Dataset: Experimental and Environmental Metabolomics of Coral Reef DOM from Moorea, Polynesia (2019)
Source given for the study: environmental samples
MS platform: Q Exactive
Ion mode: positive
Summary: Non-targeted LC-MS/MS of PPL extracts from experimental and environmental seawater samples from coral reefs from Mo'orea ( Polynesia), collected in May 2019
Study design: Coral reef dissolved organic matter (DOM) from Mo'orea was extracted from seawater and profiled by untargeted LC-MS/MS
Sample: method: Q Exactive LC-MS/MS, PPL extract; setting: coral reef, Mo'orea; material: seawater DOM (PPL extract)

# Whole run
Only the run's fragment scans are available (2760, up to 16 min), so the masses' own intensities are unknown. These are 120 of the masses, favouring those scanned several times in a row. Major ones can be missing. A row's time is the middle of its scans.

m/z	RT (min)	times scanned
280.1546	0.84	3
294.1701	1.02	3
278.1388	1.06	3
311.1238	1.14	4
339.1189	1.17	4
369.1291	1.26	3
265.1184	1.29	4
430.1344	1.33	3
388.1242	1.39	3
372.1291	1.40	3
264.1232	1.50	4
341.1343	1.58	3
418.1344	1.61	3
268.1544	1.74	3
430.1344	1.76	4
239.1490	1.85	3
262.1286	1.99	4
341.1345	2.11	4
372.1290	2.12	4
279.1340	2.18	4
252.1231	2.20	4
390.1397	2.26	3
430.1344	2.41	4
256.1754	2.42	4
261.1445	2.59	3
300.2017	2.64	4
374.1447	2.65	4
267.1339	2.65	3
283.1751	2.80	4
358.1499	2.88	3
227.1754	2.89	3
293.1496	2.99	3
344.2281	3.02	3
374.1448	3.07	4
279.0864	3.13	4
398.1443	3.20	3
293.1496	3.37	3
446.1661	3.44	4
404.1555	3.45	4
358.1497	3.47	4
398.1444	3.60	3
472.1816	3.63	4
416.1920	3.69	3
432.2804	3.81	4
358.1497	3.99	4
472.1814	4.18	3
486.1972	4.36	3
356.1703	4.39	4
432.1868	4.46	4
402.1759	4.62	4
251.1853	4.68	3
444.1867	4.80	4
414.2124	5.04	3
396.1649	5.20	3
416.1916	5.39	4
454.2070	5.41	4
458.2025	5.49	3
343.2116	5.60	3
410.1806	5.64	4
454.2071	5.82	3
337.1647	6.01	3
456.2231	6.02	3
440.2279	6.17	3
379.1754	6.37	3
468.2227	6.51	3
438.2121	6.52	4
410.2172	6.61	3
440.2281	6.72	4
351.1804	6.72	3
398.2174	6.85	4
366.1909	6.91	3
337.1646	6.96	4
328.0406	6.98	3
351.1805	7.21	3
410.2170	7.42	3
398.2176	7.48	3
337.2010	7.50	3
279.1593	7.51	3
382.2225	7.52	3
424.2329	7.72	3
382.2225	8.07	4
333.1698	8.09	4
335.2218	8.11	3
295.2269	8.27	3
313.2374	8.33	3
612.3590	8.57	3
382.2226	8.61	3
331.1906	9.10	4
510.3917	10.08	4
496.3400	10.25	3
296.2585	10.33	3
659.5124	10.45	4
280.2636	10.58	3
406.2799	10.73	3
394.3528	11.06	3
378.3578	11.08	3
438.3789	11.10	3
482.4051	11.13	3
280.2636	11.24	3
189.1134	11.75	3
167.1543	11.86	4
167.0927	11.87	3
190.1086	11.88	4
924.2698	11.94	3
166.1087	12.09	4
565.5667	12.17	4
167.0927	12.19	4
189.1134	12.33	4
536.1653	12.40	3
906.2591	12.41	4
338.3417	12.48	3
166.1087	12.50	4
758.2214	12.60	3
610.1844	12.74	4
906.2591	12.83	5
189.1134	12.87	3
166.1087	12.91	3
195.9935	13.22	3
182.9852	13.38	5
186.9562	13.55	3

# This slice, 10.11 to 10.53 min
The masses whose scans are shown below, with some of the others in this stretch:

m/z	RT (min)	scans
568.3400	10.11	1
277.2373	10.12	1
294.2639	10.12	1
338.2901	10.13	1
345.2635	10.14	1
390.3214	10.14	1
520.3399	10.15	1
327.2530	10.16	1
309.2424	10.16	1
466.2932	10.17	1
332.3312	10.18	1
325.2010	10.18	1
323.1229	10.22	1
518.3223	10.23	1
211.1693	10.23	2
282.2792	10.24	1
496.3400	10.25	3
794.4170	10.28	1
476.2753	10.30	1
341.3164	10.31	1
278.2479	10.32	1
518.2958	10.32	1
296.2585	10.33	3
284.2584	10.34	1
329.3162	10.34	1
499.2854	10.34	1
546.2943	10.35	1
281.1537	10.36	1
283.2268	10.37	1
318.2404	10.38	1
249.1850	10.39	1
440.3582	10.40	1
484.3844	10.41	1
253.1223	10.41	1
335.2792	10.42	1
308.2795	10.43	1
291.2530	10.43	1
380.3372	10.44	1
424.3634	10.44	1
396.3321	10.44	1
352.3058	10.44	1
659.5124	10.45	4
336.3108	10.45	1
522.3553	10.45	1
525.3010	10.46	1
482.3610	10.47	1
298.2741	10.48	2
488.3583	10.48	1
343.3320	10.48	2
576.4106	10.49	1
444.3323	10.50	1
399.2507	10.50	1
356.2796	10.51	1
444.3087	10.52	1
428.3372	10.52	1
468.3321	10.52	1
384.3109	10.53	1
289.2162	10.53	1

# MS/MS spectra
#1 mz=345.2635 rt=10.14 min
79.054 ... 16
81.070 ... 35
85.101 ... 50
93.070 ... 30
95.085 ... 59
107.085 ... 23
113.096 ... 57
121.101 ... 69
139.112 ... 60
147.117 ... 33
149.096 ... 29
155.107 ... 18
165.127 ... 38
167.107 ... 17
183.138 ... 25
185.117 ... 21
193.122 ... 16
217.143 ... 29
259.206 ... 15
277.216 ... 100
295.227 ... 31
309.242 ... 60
Fragments: 309.242 C19H33O3+, 277.216 C18H29O2+, 139.112 C9H15O+, 121.101 C9H13+, 113.096 C7H13O+, 95.085 C7H11+. Tentatively the lipid FA 18:1;O3 methyl ester (C19H36O5, [M+H]+).

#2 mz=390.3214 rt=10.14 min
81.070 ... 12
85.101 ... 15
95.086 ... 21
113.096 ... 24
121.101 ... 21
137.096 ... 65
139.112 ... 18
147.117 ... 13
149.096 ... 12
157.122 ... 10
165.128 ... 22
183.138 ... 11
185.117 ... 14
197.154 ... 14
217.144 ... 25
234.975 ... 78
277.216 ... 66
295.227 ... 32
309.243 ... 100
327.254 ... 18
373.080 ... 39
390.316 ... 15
Assigned product ions: 309.243 C19H33O3+, 295.227 C18H31O3+, 277.216 C18H29O2+, 137.096 C9H13O+. Tentative composition C21H44NO5+.

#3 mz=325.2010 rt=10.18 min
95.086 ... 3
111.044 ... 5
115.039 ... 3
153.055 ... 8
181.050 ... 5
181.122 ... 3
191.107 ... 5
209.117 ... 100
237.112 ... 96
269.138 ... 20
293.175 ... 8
Assigned ions: 269.138 C14H21O5+, 237.112 C13H17O4+, 209.117 C12H17O3+, 153.055 C8H9O3+. Ion C18H29O5+, likely [M+H]+ of C18H28O5; structure open.

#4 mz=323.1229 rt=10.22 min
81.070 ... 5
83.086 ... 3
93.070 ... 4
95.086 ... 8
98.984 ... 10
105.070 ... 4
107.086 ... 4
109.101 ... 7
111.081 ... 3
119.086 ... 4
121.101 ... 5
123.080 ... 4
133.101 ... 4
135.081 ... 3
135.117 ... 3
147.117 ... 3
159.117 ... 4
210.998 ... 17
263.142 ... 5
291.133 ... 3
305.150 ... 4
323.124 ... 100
Ranked ion formulas (unconfirmed): C11H25NaO7P+, score 0.10. Low-mass fragments fit 123.080 C8H11O+, 121.101 C9H13+, 109.101 C8H13+, 95.086 C7H11+, 81.070 C6H9+.

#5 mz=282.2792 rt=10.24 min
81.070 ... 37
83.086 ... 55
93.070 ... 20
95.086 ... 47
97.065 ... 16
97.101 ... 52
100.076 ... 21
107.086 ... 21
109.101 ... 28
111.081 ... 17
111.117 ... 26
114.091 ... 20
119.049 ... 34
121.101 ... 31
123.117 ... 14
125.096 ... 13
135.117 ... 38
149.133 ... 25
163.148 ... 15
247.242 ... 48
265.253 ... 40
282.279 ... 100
Assigned ions: 265.253 C18H33O+, 247.242 C18H31+, 135.117 C10H15+, 97.101 C7H13+, 95.086 C7H11+, 83.086 C6H11+. Tentatively the lipid FA 18:1 amide (C18H35NO, [M+H]+).

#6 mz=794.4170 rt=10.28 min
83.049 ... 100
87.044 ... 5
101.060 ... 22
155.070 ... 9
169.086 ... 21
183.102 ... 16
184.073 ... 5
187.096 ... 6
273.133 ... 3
Low-mass fragments fit 169.086 C9H13O3+, 155.070 C8H11O3+, 101.060 C5H9O2+, 83.049 C5H7O+.

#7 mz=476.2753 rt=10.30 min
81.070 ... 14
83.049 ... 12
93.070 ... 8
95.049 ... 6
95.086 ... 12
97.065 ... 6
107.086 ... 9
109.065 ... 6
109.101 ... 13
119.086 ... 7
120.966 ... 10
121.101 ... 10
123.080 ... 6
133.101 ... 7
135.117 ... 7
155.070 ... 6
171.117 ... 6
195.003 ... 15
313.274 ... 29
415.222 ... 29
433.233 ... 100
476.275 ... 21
Fragment formulas: 433.233 C19H39NaO7P+, 415.222 C19H37NaO6P+, 313.274 C19H37O3+, 195.003 C3H9NaO6P+. Likely the lipid LPE 16:0 (C21H44NO7P, [M+Na]+).

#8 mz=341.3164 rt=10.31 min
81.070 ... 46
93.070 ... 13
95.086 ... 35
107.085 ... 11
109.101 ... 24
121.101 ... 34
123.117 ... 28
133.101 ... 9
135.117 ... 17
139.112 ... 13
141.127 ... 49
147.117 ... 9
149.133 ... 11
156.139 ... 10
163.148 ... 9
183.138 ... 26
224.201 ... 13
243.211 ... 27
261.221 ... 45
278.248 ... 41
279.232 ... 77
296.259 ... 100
Tentative composition C20H41N2O2+. Another ion of the same compound would help confirm this.

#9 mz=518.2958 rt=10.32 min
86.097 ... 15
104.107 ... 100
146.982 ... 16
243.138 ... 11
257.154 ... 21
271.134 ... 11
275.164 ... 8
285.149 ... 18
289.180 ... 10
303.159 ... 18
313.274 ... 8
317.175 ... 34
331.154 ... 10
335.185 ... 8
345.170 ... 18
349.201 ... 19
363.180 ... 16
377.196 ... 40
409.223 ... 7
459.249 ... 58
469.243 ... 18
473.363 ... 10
Assigned product ions: 469.243 C24H37O9+, 313.274 C19H37O3+, 275.164 C17H23O3+, 271.134 C17H19O3+, 257.154 C17H21O2+, 243.138 C16H19O2+. The ion is C25H44NO10+.

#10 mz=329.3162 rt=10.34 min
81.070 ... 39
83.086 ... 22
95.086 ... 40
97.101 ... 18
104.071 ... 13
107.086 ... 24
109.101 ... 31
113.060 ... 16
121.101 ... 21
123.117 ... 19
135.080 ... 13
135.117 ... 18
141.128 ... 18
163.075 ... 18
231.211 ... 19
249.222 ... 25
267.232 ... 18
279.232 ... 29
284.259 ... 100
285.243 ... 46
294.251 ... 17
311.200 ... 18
Precursor loses C2H7N to 284.259. Low-mass fragments fit 109.101 C8H13+, 107.086 C8H11+, 95.086 C7H11+, 83.086 C6H11+, 81.070 C6H9+.

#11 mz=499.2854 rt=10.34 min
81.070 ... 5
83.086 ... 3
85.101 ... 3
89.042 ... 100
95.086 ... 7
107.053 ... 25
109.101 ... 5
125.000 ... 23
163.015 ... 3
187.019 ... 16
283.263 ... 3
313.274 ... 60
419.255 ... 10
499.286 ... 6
Tentative composition C23H48O7PS+.
Possible structures for C23H47O7PS [M+H]+ (probability): CCCCCCCCCCCCCCCC(=O)OCC(O)COP(=O)([O-])OCC[S+](C)C (in silico): 0.18; none of these: 0.82

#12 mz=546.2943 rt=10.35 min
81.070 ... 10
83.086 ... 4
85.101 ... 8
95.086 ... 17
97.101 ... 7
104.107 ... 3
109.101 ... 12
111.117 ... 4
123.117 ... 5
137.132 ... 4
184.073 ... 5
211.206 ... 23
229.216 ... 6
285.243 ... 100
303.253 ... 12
Fragment formulas: 285.243 C17H33O3+, 211.206 C14H27O+, 95.086 C7H11+. Tentatively the lipid SQMG 14:0 (C23H44O11S, [M+NH4]+).

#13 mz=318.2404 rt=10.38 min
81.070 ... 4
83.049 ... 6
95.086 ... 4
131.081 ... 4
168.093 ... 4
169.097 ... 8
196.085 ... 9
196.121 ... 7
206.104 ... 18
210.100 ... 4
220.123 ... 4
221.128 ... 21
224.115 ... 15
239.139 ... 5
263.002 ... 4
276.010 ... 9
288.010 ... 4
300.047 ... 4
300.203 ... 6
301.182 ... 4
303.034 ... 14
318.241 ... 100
The ion is C18H33NNaO2+. Another ion of the same compound would help confirm this.

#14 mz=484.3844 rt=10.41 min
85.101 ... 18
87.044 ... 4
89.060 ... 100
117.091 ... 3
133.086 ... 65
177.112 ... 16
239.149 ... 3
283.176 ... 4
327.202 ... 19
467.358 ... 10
Fragment formulas: 133.086 C6H13O3+, 89.060 C4H9O2+. [M+NH4]+ of C24H50O8; a weak lead is CCCCCCCCCCOCCOCCOCCOCCOCCOCCOCCO or something close to it.

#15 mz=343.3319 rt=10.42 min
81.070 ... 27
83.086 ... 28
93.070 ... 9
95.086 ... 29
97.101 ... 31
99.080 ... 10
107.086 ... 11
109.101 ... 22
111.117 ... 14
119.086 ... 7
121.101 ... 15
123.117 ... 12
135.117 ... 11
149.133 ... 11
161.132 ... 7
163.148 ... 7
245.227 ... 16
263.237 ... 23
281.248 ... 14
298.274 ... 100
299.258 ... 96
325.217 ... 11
Precursor loses C2H7N to 298.274. Low-mass fragments fit 109.101 C8H13+, 97.101 C7H13+, 95.086 C7H11+, 83.086 C6H11+, 81.070 C6H9+.

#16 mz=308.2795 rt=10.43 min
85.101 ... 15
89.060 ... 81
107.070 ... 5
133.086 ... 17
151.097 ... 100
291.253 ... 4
Fragments: 151.097 C6H15O4+, 107.070 C4H11O3+, 85.101 C6H13+. [M+NH4]+ of C16H34O4; a weak lead is 2-[2-(2-decoxyethoxy)ethoxy]ethanol, CCCCCCCCCCOCCOCCOCCO or something close to it. Class: Organooxygen compounds.

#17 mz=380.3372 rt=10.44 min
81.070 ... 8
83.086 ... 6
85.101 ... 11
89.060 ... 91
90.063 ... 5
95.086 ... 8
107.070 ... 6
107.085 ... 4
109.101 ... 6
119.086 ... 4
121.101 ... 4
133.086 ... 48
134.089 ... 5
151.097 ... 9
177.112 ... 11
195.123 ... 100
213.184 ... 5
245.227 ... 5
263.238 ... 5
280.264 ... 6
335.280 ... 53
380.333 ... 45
Assigned ions: 335.280 C18H39O5+, 195.123 C8H19O5+, 151.097 C6H15O4+, 95.086 C7H11+, 85.101 C6H13+, 81.070 C6H9+. Likely 3,6,9,12-Tetraoxatetracosan-1-ol, CCCCCCCCCCCCOCCOCCOCCOCCO or a close isomer (C20H42O5, [M+NH4]+). Class: Organooxygen compounds.
Possible structures for C20H42O5 [M+NH4]+ (probability): 3,6,9,12-Tetraoxatetracosan-1-ol, CCCCCCCCCCCCOCCOCCOCCOCCO: 0.27; none of these: 0.73

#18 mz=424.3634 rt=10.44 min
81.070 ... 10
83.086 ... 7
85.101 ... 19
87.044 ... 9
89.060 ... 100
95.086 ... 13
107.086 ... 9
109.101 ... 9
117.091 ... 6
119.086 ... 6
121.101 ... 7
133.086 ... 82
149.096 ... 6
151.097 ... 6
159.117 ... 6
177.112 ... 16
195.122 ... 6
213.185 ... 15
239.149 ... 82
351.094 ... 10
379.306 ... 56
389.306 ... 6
Peaks explained: 379.306 C20H43O6+, 239.149 C10H23O6+, 85.101 C6H13+. [M+NH4]+ of C22H46O6; a weak lead is Laureth-5, CCCCCCCCCCCCOCCOCCOCCOCCOCCO or something close to it. Class: Organooxygen compounds.

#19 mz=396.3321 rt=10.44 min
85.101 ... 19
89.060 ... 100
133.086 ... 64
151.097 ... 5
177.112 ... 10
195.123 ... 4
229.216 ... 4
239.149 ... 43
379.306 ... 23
Peaks explained: 379.306 C20H43O6+, 239.149 C10H23O6+, 177.112 C8H17O4+, 133.086 C6H13O3+, 89.060 C4H9O2+, 85.101 C6H13+. [M+NH4]+ of C20H42O6; a weak lead is 2-[2-[2-[2-(2-decoxyethoxy)ethoxy]ethoxy]ethoxy]ethanol, CCCCCCCCCCOCCOCCOCCOCCOCCO or something close to it.

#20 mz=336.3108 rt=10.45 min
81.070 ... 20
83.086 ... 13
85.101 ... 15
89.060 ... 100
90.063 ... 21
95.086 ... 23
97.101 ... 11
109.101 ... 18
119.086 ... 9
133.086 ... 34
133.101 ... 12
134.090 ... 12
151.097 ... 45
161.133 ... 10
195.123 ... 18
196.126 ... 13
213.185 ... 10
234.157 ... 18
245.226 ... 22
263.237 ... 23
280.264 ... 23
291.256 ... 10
Fragment formulas: 151.097 C6H15O4+, 109.101 C8H13+, 95.086 C7H11+, 81.070 C6H9+. Likely Triethylene Glycol Monododecyl Ether, CCCCCCCCCCCCOCCOCCOCCO or a close isomer (C18H38O4, [M+NH4]+).

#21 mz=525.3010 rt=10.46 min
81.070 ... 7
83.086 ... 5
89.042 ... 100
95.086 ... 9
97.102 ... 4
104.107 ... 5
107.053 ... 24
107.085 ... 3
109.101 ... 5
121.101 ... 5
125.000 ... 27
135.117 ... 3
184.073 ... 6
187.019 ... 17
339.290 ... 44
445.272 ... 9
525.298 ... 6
Ranked ion formulas (unconfirmed): C25H50O7PS+, score 0.15. Low-mass fragments fit 95.086 C7H11+, 83.086 C6H11+, 81.070 C6H9+.

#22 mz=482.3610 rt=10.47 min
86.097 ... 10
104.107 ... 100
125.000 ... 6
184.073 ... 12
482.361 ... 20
Likely the lipid LPC O-16:0 (C24H52NO6P, [M+H]+).

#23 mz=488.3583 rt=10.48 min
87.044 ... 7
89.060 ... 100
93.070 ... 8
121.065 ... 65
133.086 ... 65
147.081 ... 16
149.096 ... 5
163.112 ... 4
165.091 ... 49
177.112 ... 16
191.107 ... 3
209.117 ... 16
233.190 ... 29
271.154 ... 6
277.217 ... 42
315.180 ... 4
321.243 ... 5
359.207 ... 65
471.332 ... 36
Fragment formulas: 471.332 C26H47O7+, 359.207 C18H31O7+, 233.190 C16H25O+, 165.091 C10H13O2+, 147.081 C10H11O+, 121.065 C8H9O+. [M+NH4]+ of C26H46O7, probably CC(C)(C)CC(C)(C)c1ccc(OCCOCCOCCOCCOCCOCCO)cc1. Class: Benzene and substituted derivatives.
Possible structures for C26H46O7 [M+NH4]+ (probability): CC(C)(C)CC(C)(C)c1ccc(OCCOCCOCCOCCOCCOCCO)cc1: 0.78; none of these: 0.22

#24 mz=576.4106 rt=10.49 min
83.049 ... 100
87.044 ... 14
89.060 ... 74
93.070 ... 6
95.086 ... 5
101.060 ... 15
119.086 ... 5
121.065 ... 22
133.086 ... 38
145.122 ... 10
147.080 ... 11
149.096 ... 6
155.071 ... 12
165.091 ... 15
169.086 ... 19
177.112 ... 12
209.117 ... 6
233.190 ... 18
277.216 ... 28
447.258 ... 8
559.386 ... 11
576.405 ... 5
Peaks explained: 277.216 C18H29O2+, 169.086 C9H13O3+, 133.086 C6H13O3+, 121.065 C8H9O+, 89.060 C4H9O2+, 83.049 C5H7O+. [M+NH4]+ of C30H54O9; a weak lead is CCCCCCCCc1ccc(OCCOCCOCCOCCOCCOCCOCCOCCO)cc1 or something close to it.
Possible structures for C30H54O9 [M+NH4]+ (probability): CCCCCCCCc1ccc(OCCOCCOCCOCCOCCOCCOCCOCCO)cc1: 0.09; Anapoe-X-114, CC(C)(C)CC(C)(C)c1ccc(OCCOCCOCCOCCOCCOCCOCCOCCO)cc1: 0.09; none of these: 0.82

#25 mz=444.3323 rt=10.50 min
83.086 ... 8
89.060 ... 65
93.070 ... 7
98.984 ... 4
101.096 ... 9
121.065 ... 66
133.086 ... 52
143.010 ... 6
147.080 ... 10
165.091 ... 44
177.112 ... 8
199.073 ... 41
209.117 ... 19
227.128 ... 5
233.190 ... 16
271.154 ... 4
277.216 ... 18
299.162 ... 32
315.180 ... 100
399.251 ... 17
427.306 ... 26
[M+NH4]+ of C24H42O6; a weak lead is CC(C)(C)CC(C)(C)c1ccc(OCCOCCOCCOCCOCCO)cc1 or something close to it. Class: Benzene and substituted derivatives.
Possible structures for C24H42O6 [M+NH4]+ (probability): CC(C)(C)CC(C)(C)c1ccc(OCCOCCOCCOCCOCCO)cc1: 0.35; none of these: 0.65

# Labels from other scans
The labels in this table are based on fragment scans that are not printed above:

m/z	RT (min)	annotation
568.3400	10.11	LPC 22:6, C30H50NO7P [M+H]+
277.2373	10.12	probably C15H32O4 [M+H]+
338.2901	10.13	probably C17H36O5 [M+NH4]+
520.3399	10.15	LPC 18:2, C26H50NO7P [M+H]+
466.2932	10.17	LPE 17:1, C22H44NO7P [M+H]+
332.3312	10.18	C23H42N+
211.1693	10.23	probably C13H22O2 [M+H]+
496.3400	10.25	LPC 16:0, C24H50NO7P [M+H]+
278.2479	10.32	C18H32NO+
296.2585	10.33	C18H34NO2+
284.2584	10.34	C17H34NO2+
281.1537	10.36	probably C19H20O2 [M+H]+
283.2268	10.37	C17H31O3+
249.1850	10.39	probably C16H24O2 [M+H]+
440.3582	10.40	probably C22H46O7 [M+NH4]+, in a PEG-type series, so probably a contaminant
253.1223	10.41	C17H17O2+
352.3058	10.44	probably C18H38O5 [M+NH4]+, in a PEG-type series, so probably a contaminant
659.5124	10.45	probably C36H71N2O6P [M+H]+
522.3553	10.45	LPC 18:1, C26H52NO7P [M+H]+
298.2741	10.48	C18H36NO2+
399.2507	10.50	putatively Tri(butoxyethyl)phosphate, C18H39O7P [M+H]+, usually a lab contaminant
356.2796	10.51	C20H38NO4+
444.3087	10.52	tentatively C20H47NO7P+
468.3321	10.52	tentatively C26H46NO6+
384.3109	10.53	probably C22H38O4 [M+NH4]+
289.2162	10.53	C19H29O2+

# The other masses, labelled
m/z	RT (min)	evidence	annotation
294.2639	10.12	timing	probably [M+NH4]+ of the molecule that gives 277.2373 (C15H32O4)
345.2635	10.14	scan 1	tentatively FA 18:1;O3 methyl ester, C19H36O5 [M+H]+
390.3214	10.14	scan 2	tentatively C21H44NO5+
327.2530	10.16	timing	probably [M+H-H2O]+ of the molecule that gives 345.2635 (tentatively FA 18:1;O3 methyl ester)
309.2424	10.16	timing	probably [M+H-2H2O]+ of the molecule that gives 345.2635 (tentatively FA 18:1;O3 methyl ester)
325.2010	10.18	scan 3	probably C18H28O5 [M+H]+
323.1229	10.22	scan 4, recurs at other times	not assigned (perhaps background, or a peak's tail)
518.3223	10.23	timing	probably [M+Na]+ of the molecule that gives 496.3400 (LPC 16:0)
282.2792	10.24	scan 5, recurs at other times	tentatively FA 18:1 amide, C18H35NO [M+H]+, usually a lab contaminant (perhaps background, or a peak's tail)
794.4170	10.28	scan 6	not assigned
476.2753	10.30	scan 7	likely LPE 16:0, C21H44NO7P [M+Na]+
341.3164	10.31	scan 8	tentatively C20H41N2O2+
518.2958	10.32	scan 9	probably C25H44NO10+
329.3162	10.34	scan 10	not assigned
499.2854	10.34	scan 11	tentatively C23H48O7PS+
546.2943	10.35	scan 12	tentatively SQMG 14:0, C23H44O11S [M+NH4]+
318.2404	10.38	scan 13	probably C18H33NNaO2+
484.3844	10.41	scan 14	tentatively CCCCCCCCCCOCCOCCOCCOCCOCCOCCOCCO or an isomer, C24H50O8 [M+NH4]+, usually a lab contaminant
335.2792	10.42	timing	probably [M+H]+ of the molecule that gives 352.3058 (C18H38O5), in a PEG-type series, so probably a contaminant
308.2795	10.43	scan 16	tentatively 2-[2-(2-decoxyethoxy)ethoxy]ethanol or an isomer, C16H34O4 [M+NH4]+, usually a lab contaminant
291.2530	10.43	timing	probably [M+H]+ of the molecule that gives 308.2795 (tentatively 2-[2-(2-decoxyethoxy)ethoxy]ethanol or an isomer), usually a lab contaminant
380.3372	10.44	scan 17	likely 3,6,9,12-Tetraoxatetracosan-1-ol or an isomer, C20H42O5 [M+NH4]+, usually a lab contaminant
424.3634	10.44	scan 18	tentatively Laureth-5 or an isomer, C22H46O6 [M+NH4]+, usually a lab contaminant
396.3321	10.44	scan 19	tentatively 2-[2-[2-[2-(2-decoxyethoxy)ethoxy]ethoxy]ethoxy]ethanol or an isomer, C20H42O6 [M+NH4]+, usually a lab contaminant
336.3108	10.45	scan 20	likely Triethylene Glycol Monododecyl Ether or an isomer, C18H38O4 [M+NH4]+, usually a lab contaminant
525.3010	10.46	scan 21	not assigned
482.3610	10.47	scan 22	likely LPC O-16:0, C24H52NO6P [M+H]+
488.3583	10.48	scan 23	likely CC(C)(C)CC(C)(C)c1ccc(OCCOCCOCCOCCOCCOCCO)cc1, C26H46O7 [M+NH4]+, usually a lab contaminant
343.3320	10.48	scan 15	not assigned
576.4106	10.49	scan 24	tentatively CCCCCCCCc1ccc(OCCOCCOCCOCCOCCOCCOCCOCCO)cc1 or an isomer, C30H54O9 [M+NH4]+, usually a lab contaminant
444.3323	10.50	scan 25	tentatively CC(C)(C)CC(C)(C)c1ccc(OCCOCCOCCOCCOCCO)cc1 or an isomer, C24H42O6 [M+NH4]+, usually a lab contaminant
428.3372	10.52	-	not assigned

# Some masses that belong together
- At 10.12 min, 2 masses probably come from one molecule, C15H32O4: 277.2373 [M+H]+ and 294.2639 [M+NH4]+.
- At 10.14 min, 3 masses probably come from one molecule, tentatively FA 18:1;O3 methyl ester (C19H36O5): 345.2635 [M+H]+, 327.2530 [M+H-H2O]+ and 309.2424 [M+H-2H2O]+.
- At 10.25 min, 2 masses probably come from one molecule, LPC 16:0 (C24H50NO7P): 496.3400 [M+H]+ and 518.3223 [M+Na]+.
- At 10.43 min, 2 masses probably come from one molecule, tentatively 2-[2-(2-decoxyethoxy)ethoxy]ethanol or an isomer (C16H34O4), usually a lab contaminant: 308.2795 [M+NH4]+ and 291.2530 [M+H]+.
- At 10.44 min, 2 masses probably come from one molecule, C18H38O5, in a PEG-type series, so probably a contaminant: 352.3058 [M+NH4]+ and 335.2792 [M+H]+.